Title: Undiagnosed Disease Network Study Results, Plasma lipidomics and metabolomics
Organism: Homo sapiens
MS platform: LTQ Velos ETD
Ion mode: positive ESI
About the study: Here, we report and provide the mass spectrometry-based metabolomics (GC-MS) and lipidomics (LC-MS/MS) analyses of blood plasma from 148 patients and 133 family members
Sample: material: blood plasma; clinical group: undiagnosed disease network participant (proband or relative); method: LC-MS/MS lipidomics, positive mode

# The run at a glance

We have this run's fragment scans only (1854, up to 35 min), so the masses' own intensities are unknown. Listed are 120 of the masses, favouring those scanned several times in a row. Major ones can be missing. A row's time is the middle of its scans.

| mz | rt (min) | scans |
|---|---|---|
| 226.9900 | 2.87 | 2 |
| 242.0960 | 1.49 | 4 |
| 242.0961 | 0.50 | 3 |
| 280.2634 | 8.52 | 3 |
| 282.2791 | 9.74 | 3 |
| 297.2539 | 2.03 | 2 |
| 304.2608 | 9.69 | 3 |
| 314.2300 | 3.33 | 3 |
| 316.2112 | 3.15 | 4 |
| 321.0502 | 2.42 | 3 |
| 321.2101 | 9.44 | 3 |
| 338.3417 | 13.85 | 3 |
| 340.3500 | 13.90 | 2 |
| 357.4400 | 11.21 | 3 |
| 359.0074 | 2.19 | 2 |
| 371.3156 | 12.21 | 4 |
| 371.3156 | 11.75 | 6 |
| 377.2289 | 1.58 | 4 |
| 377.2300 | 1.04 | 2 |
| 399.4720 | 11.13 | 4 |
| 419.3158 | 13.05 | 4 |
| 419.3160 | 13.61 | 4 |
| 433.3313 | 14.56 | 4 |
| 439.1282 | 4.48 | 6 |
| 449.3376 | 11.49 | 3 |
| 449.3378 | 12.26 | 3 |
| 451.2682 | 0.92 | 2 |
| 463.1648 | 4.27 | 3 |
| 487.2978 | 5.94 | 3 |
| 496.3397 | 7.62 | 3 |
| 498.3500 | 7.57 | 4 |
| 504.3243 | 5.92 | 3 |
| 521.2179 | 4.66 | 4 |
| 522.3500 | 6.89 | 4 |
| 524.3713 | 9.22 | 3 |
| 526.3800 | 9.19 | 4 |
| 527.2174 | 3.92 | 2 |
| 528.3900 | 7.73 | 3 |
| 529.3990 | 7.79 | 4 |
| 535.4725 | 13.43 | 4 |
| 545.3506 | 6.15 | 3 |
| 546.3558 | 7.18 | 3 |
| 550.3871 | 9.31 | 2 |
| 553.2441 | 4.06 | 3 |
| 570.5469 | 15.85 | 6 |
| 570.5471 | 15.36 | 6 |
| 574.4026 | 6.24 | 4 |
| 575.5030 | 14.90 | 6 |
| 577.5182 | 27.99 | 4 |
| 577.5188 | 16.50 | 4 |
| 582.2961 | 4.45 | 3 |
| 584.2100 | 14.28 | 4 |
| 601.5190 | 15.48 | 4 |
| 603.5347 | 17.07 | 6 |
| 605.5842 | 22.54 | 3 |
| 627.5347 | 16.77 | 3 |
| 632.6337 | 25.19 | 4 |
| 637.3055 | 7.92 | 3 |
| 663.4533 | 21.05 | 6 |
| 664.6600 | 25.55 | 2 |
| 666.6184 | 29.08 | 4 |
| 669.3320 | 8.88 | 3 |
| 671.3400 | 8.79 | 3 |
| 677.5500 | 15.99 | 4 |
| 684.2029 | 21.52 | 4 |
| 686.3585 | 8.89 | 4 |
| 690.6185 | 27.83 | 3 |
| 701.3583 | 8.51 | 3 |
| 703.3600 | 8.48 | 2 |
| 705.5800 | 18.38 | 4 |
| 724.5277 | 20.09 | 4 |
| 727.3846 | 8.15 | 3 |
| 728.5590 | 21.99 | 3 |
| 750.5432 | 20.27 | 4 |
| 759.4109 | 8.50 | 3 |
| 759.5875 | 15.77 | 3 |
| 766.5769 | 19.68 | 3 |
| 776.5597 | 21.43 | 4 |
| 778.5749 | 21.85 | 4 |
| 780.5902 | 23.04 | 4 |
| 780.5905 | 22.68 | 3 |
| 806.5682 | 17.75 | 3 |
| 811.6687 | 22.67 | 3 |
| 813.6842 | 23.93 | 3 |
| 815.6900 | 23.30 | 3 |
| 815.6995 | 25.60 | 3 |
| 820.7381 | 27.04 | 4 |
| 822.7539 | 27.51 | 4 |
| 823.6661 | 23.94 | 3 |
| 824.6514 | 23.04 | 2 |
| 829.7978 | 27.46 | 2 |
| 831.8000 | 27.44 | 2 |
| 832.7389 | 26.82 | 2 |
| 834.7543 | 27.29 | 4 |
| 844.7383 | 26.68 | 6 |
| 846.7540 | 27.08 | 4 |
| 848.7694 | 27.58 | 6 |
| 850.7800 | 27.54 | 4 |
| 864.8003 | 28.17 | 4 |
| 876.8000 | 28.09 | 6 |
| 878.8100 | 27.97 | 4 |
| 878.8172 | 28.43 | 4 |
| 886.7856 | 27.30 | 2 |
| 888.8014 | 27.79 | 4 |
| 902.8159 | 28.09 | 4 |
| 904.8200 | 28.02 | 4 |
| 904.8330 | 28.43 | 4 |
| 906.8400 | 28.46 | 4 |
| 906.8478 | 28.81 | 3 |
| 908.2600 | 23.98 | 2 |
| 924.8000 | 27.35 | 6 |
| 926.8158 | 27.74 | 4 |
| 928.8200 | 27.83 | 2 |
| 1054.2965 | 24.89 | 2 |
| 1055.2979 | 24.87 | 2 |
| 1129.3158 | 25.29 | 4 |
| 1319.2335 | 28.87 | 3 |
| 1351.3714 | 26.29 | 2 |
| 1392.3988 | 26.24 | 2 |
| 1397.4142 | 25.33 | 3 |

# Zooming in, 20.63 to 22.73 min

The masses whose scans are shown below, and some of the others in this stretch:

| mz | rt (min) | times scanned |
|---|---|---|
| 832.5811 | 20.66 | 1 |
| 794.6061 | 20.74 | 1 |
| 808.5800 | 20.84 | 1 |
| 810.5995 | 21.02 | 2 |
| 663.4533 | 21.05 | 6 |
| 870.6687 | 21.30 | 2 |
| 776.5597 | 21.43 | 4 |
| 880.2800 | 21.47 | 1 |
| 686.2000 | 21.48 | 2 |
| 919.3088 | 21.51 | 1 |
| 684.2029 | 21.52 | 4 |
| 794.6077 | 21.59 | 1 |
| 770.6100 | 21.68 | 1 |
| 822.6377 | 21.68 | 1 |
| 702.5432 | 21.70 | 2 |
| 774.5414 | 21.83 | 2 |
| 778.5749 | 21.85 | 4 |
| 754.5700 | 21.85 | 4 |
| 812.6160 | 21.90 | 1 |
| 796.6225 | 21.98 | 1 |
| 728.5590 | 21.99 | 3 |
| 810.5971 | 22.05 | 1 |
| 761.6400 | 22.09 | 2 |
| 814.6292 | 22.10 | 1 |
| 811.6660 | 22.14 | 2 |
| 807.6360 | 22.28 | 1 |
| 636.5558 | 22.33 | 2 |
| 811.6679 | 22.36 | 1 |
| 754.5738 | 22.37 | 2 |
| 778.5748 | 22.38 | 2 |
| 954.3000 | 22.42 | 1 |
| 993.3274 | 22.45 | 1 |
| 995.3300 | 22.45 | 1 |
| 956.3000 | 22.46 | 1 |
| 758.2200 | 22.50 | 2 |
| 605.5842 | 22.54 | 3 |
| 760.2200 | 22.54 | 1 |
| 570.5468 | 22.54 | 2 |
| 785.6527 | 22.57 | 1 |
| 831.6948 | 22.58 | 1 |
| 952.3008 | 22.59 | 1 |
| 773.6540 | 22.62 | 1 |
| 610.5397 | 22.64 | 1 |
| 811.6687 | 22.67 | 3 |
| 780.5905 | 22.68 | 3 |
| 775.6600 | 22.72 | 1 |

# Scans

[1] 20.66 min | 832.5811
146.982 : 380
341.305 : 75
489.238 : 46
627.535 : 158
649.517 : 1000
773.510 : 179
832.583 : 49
A weak lead: PC 38:4, C46H84NO8P, [M+Na]+. Confidence 0.50.
Peak assignments:
146.982 = C2H5NaO4P+
341.305 = C21H41O3+
489.238 = C25H39NaO6P+
773.510 = C43H75NaO8P+
832.583 = C46H84NNaO8P+ precursor

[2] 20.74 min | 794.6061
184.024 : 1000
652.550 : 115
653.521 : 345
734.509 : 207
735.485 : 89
Ion formula probably C46H85NO7P+. A better scan would help confirm this.

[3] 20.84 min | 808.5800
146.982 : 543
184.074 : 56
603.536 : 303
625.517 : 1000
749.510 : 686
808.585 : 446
Ion formula probably C44H84NNaO8P+. Confidence 0.64. Likely class: Glycerophospholipids.
Peak assignments:
146.982 = C2H5NaO4P+
603.536 = C39H71O4+
749.510 = C41H75NaO8P+
808.585 = C44H84NNaO8P+ precursor

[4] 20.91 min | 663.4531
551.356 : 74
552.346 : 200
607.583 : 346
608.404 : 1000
Ion formula C42H64O4P+; adduct and structure open. A better scan would help confirm this.

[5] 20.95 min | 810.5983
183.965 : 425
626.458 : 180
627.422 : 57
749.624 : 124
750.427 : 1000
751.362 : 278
Ion formula probably C46H85NO8P+. Much of the strong signal is not assigned to this ion.

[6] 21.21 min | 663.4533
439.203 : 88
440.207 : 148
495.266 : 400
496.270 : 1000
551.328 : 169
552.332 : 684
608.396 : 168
[M+H]+ of C42H63O4P, probably Tris(2,4-di-tert-butylphenyl)phosphate, CC(C)(C)c1ccc(OP(=O)(Oc2ccc(C(C)(C)C)cc2C(C)(C)C)Oc2ccc(C(C)(C)C)cc2C(C)(C)C)c(C(C)(C)C)c1.

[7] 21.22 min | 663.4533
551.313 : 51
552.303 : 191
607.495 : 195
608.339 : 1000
Ion formula C42H64O4P+; adduct and structure open. A better scan would help confirm this. Much of the strong signal is not assigned to this ion.

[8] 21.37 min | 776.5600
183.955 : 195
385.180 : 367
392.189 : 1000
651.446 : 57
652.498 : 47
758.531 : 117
Ion formula C45H79NO7P+; adduct and structure open. Confidence 0.96. Likely class: Glycerophospholipids. A better scan would help confirm this.
Peak assignments:
385.180 = C26H25O3+

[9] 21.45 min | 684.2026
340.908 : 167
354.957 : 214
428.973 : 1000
Reads as siloxane background ion. A better scan would help confirm this. Confidence 0.93.

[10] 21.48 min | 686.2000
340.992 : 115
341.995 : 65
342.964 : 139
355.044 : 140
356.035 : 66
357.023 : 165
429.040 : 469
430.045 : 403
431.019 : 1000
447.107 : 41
Reads as siloxane background ion. A better scan would help confirm this. Confidence 0.93.

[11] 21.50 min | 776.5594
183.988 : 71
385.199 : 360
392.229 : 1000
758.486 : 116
Ion formula C45H79NO7P+; adduct and structure open. A better scan would help confirm this.

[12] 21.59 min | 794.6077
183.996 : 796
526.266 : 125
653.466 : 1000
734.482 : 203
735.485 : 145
Ion formula probably C46H85NO7P+. A better scan would help confirm this. Much of the strong signal is not assigned to this ion.

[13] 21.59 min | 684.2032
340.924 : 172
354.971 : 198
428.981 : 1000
Reads as siloxane background ion. A better scan would help confirm this. Confidence 0.93.

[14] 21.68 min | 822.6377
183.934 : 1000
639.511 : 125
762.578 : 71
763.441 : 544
Ion formula probably C48H89NO7P+. Much of the strong signal is not assigned to this ion.

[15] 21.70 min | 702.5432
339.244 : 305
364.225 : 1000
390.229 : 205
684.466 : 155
Likely formula C39H76NO7P ([M+H]+, ion C39H77NO7P+). Confidence 0.74. Likely class: Glycerophospholipids. A better scan would help confirm this.
Peak assignments:
364.225 = C17H35NO5P+

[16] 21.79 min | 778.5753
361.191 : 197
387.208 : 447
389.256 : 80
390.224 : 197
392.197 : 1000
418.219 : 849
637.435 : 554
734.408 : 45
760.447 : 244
Ion formula C45H81NO7P+; adduct and structure open. A better scan would help confirm this.

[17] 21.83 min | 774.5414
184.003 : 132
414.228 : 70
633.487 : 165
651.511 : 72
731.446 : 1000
Ion formula probably C43H78NNaO7P+. A better scan would help confirm this. Much of the strong signal is not assigned to this ion.

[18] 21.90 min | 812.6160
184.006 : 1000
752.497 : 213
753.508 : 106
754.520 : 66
Ion formula probably C46H87NO8P+. Confidence 0.84. Likely class: Glycerophospholipids. A better scan would help confirm this.

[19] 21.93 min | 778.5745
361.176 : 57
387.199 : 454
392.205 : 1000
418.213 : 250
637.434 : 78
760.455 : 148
Ion formula C45H81NO7P+; adduct and structure open. A better scan would help confirm this.

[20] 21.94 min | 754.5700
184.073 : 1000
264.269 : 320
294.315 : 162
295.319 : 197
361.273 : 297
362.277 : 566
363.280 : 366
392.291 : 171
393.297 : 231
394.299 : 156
No formula scored well. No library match.

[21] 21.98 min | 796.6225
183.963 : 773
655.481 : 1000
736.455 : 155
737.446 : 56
Ion formula probably C46H87NO7P+. A better scan would help confirm this. Much of the strong signal is not assigned to this ion.

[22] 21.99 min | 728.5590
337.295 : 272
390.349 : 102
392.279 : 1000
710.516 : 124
Ion formula probably C41H79NO7P+. Confidence 0.68. Likely class: Glycerophospholipids.
Peak assignments:
392.279 = C23H38NO4+

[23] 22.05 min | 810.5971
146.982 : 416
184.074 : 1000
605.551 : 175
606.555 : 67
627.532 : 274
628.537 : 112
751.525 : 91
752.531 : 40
Ion formula C44H86NNaO8P+; adduct and structure open. A better scan would help confirm this. Confidence 0.91.
Peak assignments:
146.982 = C2H5NaO4P+
605.551 = C39H73O4+
751.525 = C41H77NaO8P+

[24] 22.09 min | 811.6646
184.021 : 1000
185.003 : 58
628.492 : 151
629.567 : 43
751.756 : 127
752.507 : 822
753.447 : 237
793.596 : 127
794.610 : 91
Ion formula probably C47H92N2O6P+. A better scan would help confirm this. Much of the strong signal is not assigned to this ion.

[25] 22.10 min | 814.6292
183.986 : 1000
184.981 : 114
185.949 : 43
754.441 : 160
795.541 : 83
Ion formula probably C46H89NO8P+. A better scan would help confirm this.

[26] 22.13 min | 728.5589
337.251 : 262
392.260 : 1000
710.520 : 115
Likely the lipid PE 36:1 (C41H80NO8P, [M+H-H2O]+). A better scan would help confirm this. Confidence 0.76.
Peak assignments:
392.260 = C26H34NO2+

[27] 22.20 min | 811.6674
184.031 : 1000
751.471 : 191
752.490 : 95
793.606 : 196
A weak lead: SM 42:3;O2, C47H91N2O6P, [M+H]+. A better scan would help confirm this. Confidence 0.67.

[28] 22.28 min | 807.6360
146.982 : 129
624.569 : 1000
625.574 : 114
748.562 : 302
A weak lead: SM 40:2;O2, C45H89N2O6P, [M+Na]+. Confidence 0.50.
Peak assignments:
146.982 = C2H5NaO4P+
748.562 = C42H80NNaO6P+

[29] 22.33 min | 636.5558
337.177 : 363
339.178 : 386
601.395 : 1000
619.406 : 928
Ion formula probably C39H74NO5+. A better scan would help confirm this. Much of the strong signal is not assigned to this ion.

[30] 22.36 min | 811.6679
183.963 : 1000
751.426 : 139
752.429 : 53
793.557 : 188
Ion formula probably C47H92N2O6P+. Another ion of the same compound would help confirm this. Much of the strong signal is not assigned to this ion.

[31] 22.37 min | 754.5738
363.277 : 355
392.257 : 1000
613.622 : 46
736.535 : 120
Ion formula probably C43H81NO7P+. A better scan would help confirm this. Confidence 0.71.
Peak assignments:
363.277 = C22H37NO3+•

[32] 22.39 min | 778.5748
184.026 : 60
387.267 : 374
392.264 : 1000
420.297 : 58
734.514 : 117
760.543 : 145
Ion formula C45H81NO7P+; adduct and structure open. A better scan would help confirm this.

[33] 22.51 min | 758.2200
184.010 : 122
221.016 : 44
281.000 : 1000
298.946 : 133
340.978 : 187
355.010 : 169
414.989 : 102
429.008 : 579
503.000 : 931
Reads as siloxane background ion. A better scan would help confirm this. Confidence 0.93.

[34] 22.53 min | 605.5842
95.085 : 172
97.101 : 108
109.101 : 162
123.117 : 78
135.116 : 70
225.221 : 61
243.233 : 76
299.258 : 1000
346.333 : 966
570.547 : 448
Losses from the precursor: H2O + NH3 to 570.547. Low-mass fragments fit 135.116 C10H15+, 123.117 C9H15+, 109.101 C8H13+, 97.101 C7H13+, 95.085 C7H11+. No formula scored well. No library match.

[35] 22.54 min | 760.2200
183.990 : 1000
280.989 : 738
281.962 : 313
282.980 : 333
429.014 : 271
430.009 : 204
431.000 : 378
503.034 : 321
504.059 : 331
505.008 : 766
Reads as siloxane background ion. A better scan would help confirm this. Confidence 0.93.

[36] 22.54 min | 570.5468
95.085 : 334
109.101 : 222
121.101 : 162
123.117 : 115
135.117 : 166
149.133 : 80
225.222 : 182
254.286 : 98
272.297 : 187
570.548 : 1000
Low-mass fragments fit 149.133 C11H17+, 135.117 C10H15+, 123.117 C9H15+, 121.101 C9H13+, 109.101 C8H13+, 95.085 C7H11+. No formula scored well. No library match.

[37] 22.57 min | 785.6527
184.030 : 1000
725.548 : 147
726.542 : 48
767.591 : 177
A weak lead: SM 40:2;O2, C45H89N2O6P, [M+H]+. Confidence 0.53.

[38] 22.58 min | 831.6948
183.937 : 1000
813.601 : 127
Ion formula probably C47H96N2O7P+. A better scan would help confirm this. Much of the strong signal is not assigned to this ion.

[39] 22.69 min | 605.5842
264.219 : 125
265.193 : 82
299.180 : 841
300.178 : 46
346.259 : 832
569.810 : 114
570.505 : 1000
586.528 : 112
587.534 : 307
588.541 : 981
Reads as inorganic or metal-containing ion. A better scan would help confirm this. Confidence 0.78.

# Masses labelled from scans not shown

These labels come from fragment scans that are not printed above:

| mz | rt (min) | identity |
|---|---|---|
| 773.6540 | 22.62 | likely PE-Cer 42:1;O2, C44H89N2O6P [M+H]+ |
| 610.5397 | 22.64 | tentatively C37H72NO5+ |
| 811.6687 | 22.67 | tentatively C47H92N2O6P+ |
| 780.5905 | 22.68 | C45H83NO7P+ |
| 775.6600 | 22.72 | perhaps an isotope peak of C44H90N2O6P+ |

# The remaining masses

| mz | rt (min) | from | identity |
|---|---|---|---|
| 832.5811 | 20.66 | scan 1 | tentatively PC 38:4, C46H84NO8P [M+Na]+ |
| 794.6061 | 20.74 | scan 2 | tentatively C46H85NO7P+ |
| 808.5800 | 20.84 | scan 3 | tentatively C44H84NNaO8P+ |
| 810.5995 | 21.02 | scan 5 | tentatively C46H85NO8P+ (the spectrum may be mixed) |
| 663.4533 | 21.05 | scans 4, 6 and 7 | likely Tris(2,4-di-tert-butylphenyl)phosphate, C42H63O4P [M+H]+, usually a lab contaminant |
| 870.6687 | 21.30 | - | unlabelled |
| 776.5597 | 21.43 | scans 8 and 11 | probably C45H79NO7P+ |
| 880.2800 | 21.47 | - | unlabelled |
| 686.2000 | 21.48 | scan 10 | probably a siloxane background ion |
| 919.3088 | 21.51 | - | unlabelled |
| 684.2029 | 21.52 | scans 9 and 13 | probably a siloxane background ion |
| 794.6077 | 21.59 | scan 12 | tentatively C46H85NO7P+ (the spectrum may be mixed) |
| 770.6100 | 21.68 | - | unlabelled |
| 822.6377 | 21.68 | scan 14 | tentatively C48H89NO7P+ (the spectrum may be mixed) |
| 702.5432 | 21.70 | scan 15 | probably C39H76NO7P [M+H]+ |
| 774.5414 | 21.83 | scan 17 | tentatively C43H78NNaO7P+ (the spectrum may be mixed) |
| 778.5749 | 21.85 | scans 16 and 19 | probably C45H81NO7P+ |
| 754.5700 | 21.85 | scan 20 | unlabelled |
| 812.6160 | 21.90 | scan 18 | tentatively C46H87NO8P+ |
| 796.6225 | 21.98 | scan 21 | tentatively C46H87NO7P+ (the spectrum may be mixed) |
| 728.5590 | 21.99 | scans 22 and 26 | likely PE 36:1, C41H80NO8P [M+H-H2O]+ |
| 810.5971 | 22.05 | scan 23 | probably C44H86NNaO8P+ |
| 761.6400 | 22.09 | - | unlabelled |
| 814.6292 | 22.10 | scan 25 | tentatively C46H89NO8P+ |
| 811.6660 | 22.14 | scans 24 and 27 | tentatively SM 42:3;O2, C47H91N2O6P [M+H]+ |
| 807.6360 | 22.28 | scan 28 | tentatively SM 40:2;O2, C45H89N2O6P [M+Na]+ |
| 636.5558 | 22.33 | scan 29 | tentatively C39H74NO5+ (the spectrum may be mixed) |
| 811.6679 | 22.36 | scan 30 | tentatively C47H92N2O6P+ (the spectrum may be mixed) |
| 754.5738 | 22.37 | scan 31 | tentatively C43H81NO7P+ |
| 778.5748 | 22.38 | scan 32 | probably C45H81NO7P+ |
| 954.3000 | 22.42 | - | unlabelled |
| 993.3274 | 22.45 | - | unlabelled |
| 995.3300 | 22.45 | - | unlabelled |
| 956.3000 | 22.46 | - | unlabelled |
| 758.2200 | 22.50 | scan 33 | probably a siloxane background ion |
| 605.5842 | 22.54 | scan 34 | unlabelled |
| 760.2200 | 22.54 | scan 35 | probably a siloxane background ion |
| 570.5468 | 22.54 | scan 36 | unlabelled |
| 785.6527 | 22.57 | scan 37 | tentatively SM 40:2;O2, C45H89N2O6P [M+H]+ |
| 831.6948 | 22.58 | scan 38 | tentatively C47H96N2O7P+ (the spectrum may be mixed) |
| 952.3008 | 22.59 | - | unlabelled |